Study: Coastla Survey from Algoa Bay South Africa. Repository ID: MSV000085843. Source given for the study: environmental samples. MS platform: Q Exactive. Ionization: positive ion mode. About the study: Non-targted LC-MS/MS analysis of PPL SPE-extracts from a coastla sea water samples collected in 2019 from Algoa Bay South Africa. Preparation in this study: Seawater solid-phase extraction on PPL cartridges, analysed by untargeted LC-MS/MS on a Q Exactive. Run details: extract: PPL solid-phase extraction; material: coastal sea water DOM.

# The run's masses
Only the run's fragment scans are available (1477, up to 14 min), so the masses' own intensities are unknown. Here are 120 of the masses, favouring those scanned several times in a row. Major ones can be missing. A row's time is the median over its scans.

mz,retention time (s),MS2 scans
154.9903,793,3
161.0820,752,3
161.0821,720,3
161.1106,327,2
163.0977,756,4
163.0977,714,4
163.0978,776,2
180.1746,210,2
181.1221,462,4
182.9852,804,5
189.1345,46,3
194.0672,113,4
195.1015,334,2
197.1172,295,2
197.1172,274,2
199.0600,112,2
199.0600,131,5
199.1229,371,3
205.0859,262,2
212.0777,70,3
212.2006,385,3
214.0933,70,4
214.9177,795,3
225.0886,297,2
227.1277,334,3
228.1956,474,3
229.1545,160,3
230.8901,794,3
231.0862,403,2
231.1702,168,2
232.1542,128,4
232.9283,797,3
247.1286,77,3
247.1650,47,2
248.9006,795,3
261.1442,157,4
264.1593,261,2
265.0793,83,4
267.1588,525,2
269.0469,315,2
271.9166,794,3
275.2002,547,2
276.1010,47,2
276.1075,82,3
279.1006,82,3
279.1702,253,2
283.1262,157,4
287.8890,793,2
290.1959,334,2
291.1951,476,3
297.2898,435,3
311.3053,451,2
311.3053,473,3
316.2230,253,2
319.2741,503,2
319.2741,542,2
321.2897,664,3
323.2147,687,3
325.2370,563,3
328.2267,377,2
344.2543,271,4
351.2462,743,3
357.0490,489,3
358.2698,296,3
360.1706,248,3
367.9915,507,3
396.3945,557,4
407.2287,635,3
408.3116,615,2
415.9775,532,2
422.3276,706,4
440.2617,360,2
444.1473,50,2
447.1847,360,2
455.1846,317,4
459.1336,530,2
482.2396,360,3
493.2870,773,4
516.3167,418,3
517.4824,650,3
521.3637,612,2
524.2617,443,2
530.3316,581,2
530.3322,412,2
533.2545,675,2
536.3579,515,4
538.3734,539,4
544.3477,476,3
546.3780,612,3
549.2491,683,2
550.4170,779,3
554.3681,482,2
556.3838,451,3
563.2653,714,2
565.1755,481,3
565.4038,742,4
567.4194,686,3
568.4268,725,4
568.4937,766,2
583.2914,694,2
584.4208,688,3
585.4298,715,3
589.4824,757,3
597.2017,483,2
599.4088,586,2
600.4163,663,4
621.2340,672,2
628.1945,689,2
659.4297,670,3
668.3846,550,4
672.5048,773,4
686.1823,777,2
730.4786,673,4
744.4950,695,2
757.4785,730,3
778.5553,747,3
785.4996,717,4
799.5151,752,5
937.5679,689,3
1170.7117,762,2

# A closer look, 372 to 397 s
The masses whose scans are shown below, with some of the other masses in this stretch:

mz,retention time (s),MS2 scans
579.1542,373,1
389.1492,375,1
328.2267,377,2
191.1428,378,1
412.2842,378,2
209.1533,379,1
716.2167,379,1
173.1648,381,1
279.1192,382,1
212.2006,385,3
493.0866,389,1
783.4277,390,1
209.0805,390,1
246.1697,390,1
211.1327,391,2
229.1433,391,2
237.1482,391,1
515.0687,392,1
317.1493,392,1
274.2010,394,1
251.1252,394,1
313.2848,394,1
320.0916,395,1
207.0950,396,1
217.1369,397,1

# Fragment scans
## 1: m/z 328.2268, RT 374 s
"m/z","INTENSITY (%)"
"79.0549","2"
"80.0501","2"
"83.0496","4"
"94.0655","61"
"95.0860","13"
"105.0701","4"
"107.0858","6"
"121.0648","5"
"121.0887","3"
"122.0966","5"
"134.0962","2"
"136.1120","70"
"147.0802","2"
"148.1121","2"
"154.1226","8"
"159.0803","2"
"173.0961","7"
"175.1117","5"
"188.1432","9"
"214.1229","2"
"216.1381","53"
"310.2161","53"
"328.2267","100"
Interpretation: Likely formula C21H29NO2 ([M+H]+, ion C21H30NO2+). Likely class: Phenol ethers.
Fragment ions: 328.2267: precursor; 310.2161: C21H28NO+ (loss of H2O); 216.1381: C14H18NO+; 188.1432: C13H18N+; 175.1117: C12H15O+; 173.0961: C12H13O+; 154.1226: C9H16NO+; 136.1120: C9H14N+; 122.0966: C8H12N+; 121.0648: C8H9O+; 107.0858: C8H11+; 105.0701: C8H9+; 95.0860: C7H11+; 94.0655: C6H8N+; 83.0496: C5H7O+

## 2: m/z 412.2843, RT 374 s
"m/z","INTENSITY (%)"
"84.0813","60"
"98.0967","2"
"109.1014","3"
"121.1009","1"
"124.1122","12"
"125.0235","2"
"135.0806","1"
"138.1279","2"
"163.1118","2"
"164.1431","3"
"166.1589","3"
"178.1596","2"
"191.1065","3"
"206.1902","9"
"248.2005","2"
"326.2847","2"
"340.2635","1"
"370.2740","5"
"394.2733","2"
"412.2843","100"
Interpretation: The ion is C26H38NO3+.
Fragment ions: 412.2843: precursor; 370.2740: C24H36NO2+ (loss of C2H2O); 206.1902: C14H24N+; 191.1065: C12H15O2+; 166.1589: C11H20N+; 164.1431: C11H18N+; 124.1122: C8H14N+; 109.1014: C8H13+; 84.0813: C5H10N+

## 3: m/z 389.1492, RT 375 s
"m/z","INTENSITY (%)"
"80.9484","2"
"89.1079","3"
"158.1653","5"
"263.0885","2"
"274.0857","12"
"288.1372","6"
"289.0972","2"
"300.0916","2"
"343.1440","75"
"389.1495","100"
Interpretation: Tentative composition C23H21N2O4+.
Fragment ions: 389.1495: precursor; 343.1440: C22H19N2O2+ (loss of CH2O2); 274.0857: C18H12NO2+

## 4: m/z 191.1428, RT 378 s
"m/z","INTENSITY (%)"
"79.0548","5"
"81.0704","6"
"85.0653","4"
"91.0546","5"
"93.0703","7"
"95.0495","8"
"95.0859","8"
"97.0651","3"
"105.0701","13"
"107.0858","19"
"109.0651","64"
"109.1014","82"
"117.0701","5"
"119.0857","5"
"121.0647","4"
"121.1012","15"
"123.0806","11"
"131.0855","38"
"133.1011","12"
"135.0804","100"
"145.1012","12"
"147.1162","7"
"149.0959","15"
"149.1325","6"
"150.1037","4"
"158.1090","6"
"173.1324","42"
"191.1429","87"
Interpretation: The ion is C13H19O+.
Fragment ions: 191.1429: precursor; 173.1324: C13H17+ (loss of H2O); 149.1325: C11H17+ (loss of C2H2O); 149.0959: C10H13O+ (loss of C3H6); 147.1162: C11H15+ (loss of C2H4O); 145.1012: C11H13+ (loss of C2H6O); 135.0804: C9H11O+ (loss of C4H8); 133.1011: C10H13+ (loss of C3H6O); 131.0855: C10H11+ (loss of C3H8O); 123.0806: C8H11O+ (loss of C5H8); 121.1012: C9H13+ (loss of C4H6O); 119.0857: C9H11+ (loss of C4H8O); 117.0701: C9H9+ (loss of C4H10O); 109.1014: C8H13+ (loss of C5H6O); 109.0651: C7H9O+ (loss of C6H10); 107.0858: C8H11+ (loss of C5H8O); 105.0701: C8H9+ (loss of C5H10O); 95.0859: C7H11+ (loss of C6H8O); 95.0495: C6H7O+ (loss of C7H12); 93.0703: C7H9+ (loss of C6H10O); 91.0546: C7H7+; 81.0704: C6H9+; 79.0548: C6H7+

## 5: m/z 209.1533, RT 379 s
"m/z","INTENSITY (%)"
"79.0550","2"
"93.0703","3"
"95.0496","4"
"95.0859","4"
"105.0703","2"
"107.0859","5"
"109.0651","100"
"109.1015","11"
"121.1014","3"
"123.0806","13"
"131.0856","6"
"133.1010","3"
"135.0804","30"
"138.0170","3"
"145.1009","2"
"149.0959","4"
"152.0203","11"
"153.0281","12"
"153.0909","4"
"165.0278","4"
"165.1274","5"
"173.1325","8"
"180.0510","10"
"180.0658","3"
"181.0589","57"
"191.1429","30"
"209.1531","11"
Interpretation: Likely formula C13H20O2 ([M+H]+, ion C13H21O2+).
Fragment ions: 209.1531: precursor; 191.1429: C13H19O+ (loss of H2O); 173.1325: C13H17+ (loss of 2 H2O); 165.1274: C11H17O+ (loss of C2H4O); 153.0909: C9H13O2+ (loss of C4H8); 149.0959: C10H13O+ (loss of C3H8O); 135.0804: C9H11O+ (loss of C4H10O); 131.0856: C10H11+; 123.0806: C8H11O+ (loss of C5H10O); 109.1015: C8H13+; 109.0651: C7H9O+; 107.0859: C8H11+; 95.0496: C6H7O+

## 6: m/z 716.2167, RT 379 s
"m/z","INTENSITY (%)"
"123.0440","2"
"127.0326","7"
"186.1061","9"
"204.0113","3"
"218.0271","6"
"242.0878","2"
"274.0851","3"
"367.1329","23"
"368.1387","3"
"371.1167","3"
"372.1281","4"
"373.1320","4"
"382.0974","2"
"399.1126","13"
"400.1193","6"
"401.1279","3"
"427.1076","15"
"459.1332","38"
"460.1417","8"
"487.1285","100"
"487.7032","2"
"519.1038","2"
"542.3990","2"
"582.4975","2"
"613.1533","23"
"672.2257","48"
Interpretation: No formula scored well. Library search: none.

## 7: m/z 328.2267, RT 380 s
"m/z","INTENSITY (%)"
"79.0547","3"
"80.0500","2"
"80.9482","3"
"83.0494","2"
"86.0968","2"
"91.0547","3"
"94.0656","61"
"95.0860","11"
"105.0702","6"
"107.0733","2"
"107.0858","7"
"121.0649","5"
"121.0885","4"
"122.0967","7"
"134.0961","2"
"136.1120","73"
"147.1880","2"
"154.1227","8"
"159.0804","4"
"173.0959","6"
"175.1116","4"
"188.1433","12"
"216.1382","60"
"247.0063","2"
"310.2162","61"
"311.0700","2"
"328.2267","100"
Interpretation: Likely formula C21H29NO2 ([M+H]+, ion C21H30NO2+). Likely class: Phenol ethers.
Fragment ions: 328.2267: precursor; 310.2162: C21H28NO+ (loss of H2O); 216.1382: C14H18NO+; 188.1433: C13H18N+; 175.1116: C12H15O+; 173.0959: C12H13O+; 159.0804: C11H11O+; 154.1227: C9H16NO+; 136.1120: C9H14N+; 122.0967: C8H12N+; 121.0649: C8H9O+; 107.0858: C8H11+; 105.0702: C8H9+; 95.0860: C7H11+; 94.0656: C6H8N+

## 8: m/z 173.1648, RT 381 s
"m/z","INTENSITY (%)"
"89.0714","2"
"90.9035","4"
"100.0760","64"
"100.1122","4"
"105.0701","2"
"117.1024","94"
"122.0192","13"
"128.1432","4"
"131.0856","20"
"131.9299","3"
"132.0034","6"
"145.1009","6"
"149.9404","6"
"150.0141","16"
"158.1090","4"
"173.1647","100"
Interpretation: Likely formula C9H20N2O ([M+H]+, ion C9H21N2O+).
Fragment ions: 173.1647: precursor; 117.1024: C5H13N2O+ (loss of C4H8); 100.0760: C5H10NO+ (loss of C4H11N)

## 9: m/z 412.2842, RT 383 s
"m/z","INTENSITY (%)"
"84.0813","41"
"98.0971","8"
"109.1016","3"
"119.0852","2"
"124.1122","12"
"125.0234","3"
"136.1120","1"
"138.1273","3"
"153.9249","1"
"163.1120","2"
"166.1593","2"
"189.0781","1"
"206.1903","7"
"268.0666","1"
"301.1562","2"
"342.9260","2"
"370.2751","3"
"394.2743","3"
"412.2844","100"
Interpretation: The ion is C26H38NO3+.
Fragment ions: 412.2844: precursor; 394.2743: C26H36NO2+ (loss of H2O); 370.2751: C24H36NO2+ (loss of C2H2O); 206.1903: C14H24N+; 166.1593: C11H20N+; 163.1120: C11H15O+; 138.1273: C9H16N+; 125.0234: C6H5O3+; 124.1122: C8H14N+; 109.1016: C8H13+; 98.0971: C6H12N+; 84.0813: C5H10N+

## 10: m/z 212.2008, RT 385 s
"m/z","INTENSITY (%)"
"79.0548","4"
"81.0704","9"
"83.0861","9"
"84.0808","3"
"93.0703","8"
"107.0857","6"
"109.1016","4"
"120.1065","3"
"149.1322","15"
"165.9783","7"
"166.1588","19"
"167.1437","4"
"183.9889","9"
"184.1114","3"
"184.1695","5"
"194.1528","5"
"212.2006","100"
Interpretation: The ion is C13H26NO+.
Fragment ions: 212.2006: precursor; 184.1695: C11H22NO+ (loss of C2H4); 167.1437: C11H19O+ (loss of C2H7N); 166.1588: C11H20N+ (loss of C2H6O); 149.1322: C11H17+; 109.1016: C8H13+; 107.0857: C8H11+; 93.0703: C7H9+; 84.0808: C5H10N+; 83.0861: C6H11+; 81.0704: C6H9+; 79.0548: C6H7+

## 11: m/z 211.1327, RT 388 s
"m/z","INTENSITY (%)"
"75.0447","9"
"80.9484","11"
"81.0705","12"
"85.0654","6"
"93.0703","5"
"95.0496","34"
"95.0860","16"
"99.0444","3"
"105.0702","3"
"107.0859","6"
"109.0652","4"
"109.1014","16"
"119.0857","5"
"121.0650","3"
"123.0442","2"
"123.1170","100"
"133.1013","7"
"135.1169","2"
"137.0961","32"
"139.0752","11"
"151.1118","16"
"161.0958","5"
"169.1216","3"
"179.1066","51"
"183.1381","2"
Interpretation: The ion is C12H19O3+.
Fragment ions: 179.1066: C11H15O2+ (loss of CH4O); 161.0958: C11H13O+; 151.1118: C10H15O+ (loss of C2H4O2); 139.0752: C8H11O2+ (loss of C4H8O); 137.0961: C9H13O+ (loss of C3H6O2); 133.1013: C10H13+ (loss of C2H6O3); 123.1170: C9H15+ (loss of C3H4O3); 119.0857: C9H11+ (loss of C3H8O3); 109.1014: C8H13+; 109.0652: C7H9O+; 107.0859: C8H11+; 95.0860: C7H11+; 95.0496: C6H7O+; 93.0703: C7H9+; 85.0654: C5H9O+; 81.0705: C6H9+; 75.0447: C3H7O2+

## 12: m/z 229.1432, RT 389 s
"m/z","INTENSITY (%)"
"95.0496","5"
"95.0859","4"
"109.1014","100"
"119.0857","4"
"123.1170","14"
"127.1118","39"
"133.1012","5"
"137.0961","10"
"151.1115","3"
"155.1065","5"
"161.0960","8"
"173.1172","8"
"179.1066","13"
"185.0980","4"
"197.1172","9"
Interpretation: Likely formula C12H20O4 ([M+H]+, ion C12H21O4+). Likely class: Keto acids and derivatives.
Fragment ions: 197.1172: C11H17O3+ (loss of CH4O); 179.1066: C11H15O2+; 173.1172: C9H17O3+ (loss of C3H4O); 161.0960: C11H13O+; 155.1065: C9H15O2+ (loss of C3H6O2); 137.0961: C9H13O+ (loss of C3H8O3); 133.1012: C10H13+; 127.1118: C8H15O+; 123.1170: C9H15+; 119.0857: C9H11+; 109.1014: C8H13+; 95.0496: C6H7O+

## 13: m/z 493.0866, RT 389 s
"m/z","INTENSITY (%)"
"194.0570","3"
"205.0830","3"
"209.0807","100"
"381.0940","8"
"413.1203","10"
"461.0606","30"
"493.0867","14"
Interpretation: Precursor loses CH4O to 461.0606, HPO3 to 413.1203. Candidate ion formulas, none certain: C20H23NaO11P+, score 0.50. The first would be C20H23O11P as [M+Na]+. Assuming C20H23NaO11P+: assigned ions: 461.0606 C19H19NaO10P+, 413.1203 C20H22NaO8+, 209.0807 C11H13O4+. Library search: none.

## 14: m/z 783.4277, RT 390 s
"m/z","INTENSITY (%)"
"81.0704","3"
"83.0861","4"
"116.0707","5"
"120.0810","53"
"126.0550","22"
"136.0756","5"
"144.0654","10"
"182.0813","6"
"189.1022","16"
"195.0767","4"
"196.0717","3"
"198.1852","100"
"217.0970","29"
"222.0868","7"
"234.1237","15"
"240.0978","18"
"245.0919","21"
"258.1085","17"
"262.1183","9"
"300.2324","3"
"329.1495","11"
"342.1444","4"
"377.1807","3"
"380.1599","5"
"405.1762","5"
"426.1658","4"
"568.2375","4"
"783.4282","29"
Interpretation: Small ions: 144.0654 C6H10NO3+, 136.0756 C8H10NO+, 126.0550 C6H8NO2+, 120.0810 C8H10N+. Possible markers: 120.0810 (phenylalanine immonium). No formula scored well. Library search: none.

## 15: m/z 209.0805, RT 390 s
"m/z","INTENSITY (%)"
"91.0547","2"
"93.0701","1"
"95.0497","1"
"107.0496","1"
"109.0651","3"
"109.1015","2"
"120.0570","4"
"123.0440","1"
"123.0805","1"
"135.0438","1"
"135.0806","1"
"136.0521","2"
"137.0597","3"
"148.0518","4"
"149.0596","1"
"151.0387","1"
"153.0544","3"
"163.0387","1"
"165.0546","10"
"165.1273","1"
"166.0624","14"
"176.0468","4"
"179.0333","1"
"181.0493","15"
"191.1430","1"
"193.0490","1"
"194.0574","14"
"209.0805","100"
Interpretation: The ion is C11H13O4+.
Fragment ions: 209.0805: precursor; 194.0574: C10H10O4+•; 193.0490: C10H9O4+ (loss of CH4); 181.0493: C9H9O4+ (loss of C2H4); 179.0333: C9H7O4+ (loss of C2H6); 176.0468: C10H8O3+•; 166.0624: C9H10O3+•; 165.0546: C9H9O3+ (loss of C2H4O); 163.0387: C9H7O3+ (loss of C2H6O); 153.0544: C8H9O3+ (loss of C3H4O); 151.0387: C8H7O3+ (loss of C3H6O); 149.0596: C9H9O2+ (loss of C2H4O2); 148.0518: C9H8O2+•; 137.0597: C8H9O2+ (loss of C3H4O2); 136.0521: C8H8O2+•; 135.0806: C9H11O+ (loss of C2H2O3); 135.0438: C8H7O2+ (loss of C3H6O2); 123.0805: C8H11O+ (loss of C3H2O3); 123.0440: C7H7O2+ (loss of C4H6O2); 120.0570: C8H8O+•; 109.1015: C8H13+ (loss of C3O4); 109.0651: C7H9O+; 107.0496: C7H7O+; 95.0497: C6H7O+; 93.0701: C7H9+; 91.0547: C7H7+

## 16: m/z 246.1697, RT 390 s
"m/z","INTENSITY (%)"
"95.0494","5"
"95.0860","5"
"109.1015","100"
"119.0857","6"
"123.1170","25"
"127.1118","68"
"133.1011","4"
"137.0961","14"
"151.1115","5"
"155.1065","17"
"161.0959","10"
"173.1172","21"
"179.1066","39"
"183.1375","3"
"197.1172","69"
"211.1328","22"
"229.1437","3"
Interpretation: Elutes with scan 12, and together they fit one molecule, C12H20O4, as [M+H]+ there and [M+NH4]+ here. The ion is then C12H24NO4+.
Fragment ions: 211.1328: C12H19O3+ (loss of H2O + NH3); 197.1172: C11H17O3+; 179.1066: C11H15O2+; 173.1172: C9H17O3+ (loss of C3H7NO); 161.0959: C11H13O+; 155.1065: C9H15O2+ (loss of C3H9NO2); 151.1115: C10H15O+; 137.0961: C9H13O+; 133.1011: C10H13+; 127.1118: C8H15O+; 123.1170: C9H15+; 119.0857: C9H11+; 109.1015: C8H13+; 95.0860: C7H11+; 95.0494: C6H7O+

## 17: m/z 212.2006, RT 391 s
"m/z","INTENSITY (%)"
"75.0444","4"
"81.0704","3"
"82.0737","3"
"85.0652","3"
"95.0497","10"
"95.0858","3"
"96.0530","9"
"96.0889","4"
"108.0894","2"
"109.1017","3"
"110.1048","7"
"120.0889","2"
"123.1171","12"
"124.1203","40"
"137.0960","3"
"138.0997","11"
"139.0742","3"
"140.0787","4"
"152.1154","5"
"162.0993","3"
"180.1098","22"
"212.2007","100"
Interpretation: The ion is C13H26NO+. A better scan would help confirm this.

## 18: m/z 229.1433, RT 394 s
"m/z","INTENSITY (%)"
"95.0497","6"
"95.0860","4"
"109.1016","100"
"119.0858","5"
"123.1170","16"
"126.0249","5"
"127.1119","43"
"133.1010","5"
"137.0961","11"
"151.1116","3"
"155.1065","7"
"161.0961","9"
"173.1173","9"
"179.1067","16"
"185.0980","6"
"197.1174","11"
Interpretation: Likely formula C12H20O4 ([M+H]+, ion C12H21O4+). Likely class: Keto acids and derivatives.
Fragment ions: 197.1174: C11H17O3+ (loss of CH4O); 179.1067: C11H15O2+; 173.1173: C9H17O3+ (loss of C3H4O); 161.0961: C11H13O+; 155.1065: C9H15O2+ (loss of C3H6O2); 137.0961: C9H13O+ (loss of C3H8O3); 133.1010: C10H13+; 127.1119: C8H15O+; 123.1170: C9H15+; 119.0858: C9H11+; 109.1016: C8H13+; 95.0860: C7H11+; 95.0497: C6H7O+

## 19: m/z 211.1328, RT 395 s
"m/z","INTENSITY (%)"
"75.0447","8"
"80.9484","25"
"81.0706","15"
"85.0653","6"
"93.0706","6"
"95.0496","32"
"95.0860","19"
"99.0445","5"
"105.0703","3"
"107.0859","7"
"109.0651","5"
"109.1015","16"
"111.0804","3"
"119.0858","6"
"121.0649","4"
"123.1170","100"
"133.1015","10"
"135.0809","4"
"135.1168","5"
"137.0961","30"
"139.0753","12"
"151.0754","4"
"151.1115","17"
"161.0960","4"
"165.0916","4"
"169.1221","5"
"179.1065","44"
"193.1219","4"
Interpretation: The ion is C12H19O3+.
Fragment ions: 179.1065: C11H15O2+ (loss of CH4O); 169.1221: C10H17O2+ (loss of C2H2O); 165.0916: C10H13O2+ (loss of C2H6O); 161.0960: C11H13O+; 151.1115: C10H15O+ (loss of C2H4O2); 151.0754: C9H11O2+ (loss of C3H8O); 139.0753: C8H11O2+ (loss of C4H8O); 137.0961: C9H13O+ (loss of C3H6O2); 135.1168: C10H15+ (loss of C2H4O3); 133.1015: C10H13+ (loss of C2H6O3); 123.1170: C9H15+ (loss of C3H4O3); 121.0649: C8H9O+ (loss of C4H10O2); 119.0858: C9H11+ (loss of C3H8O3); 109.1015: C8H13+; 109.0651: C7H9O+; 107.0859: C8H11+; 99.0445: C5H7O2+; 95.0860: C7H11+; 95.0496: C6H7O+; 93.0706: C7H9+; 85.0653: C5H9O+; 81.0706: C6H9+; 75.0447: C3H7O2+

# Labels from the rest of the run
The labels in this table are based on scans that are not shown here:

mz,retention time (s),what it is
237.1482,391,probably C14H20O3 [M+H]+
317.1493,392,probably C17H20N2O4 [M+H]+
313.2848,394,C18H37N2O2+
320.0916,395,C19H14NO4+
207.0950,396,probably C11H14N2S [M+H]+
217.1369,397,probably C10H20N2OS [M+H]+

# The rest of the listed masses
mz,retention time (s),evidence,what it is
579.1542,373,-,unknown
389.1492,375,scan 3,tentatively C23H21N2O4+
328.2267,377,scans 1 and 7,probably C21H29NO2 [M+H]+
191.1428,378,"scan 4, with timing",probably [M+H-H2O]+ of the molecule that gives 209.1533 (C13H20O2)
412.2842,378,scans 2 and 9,C26H38NO3+
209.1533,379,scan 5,probably C13H20O2 [M+H]+
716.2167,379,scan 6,unknown
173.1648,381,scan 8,probably C9H20N2O [M+H]+
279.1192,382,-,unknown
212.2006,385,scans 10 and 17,C13H26NO+
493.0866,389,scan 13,unknown
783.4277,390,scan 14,unknown
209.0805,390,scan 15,C11H13O4+
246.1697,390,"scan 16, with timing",probably [M+NH4]+ of the molecule that gives 229.1433 (C12H20O4)
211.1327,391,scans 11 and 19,C12H19O3+
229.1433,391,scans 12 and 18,probably C12H20O4 [M+H]+
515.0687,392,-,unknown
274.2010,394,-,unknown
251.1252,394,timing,probably [M+Na]+ of the molecule that gives 229.1433 (C12H20O4)

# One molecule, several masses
- At 379 s, 2 masses probably come from one molecule, C13H20O2: 209.1533 [M+H]+ and 191.1428 [M+H-H2O]+.
- At 391 s, 3 masses probably come from one molecule, C12H20O4: 229.1433 [M+H]+, 251.1252 [M+Na]+ and 246.1697 [M+NH4]+.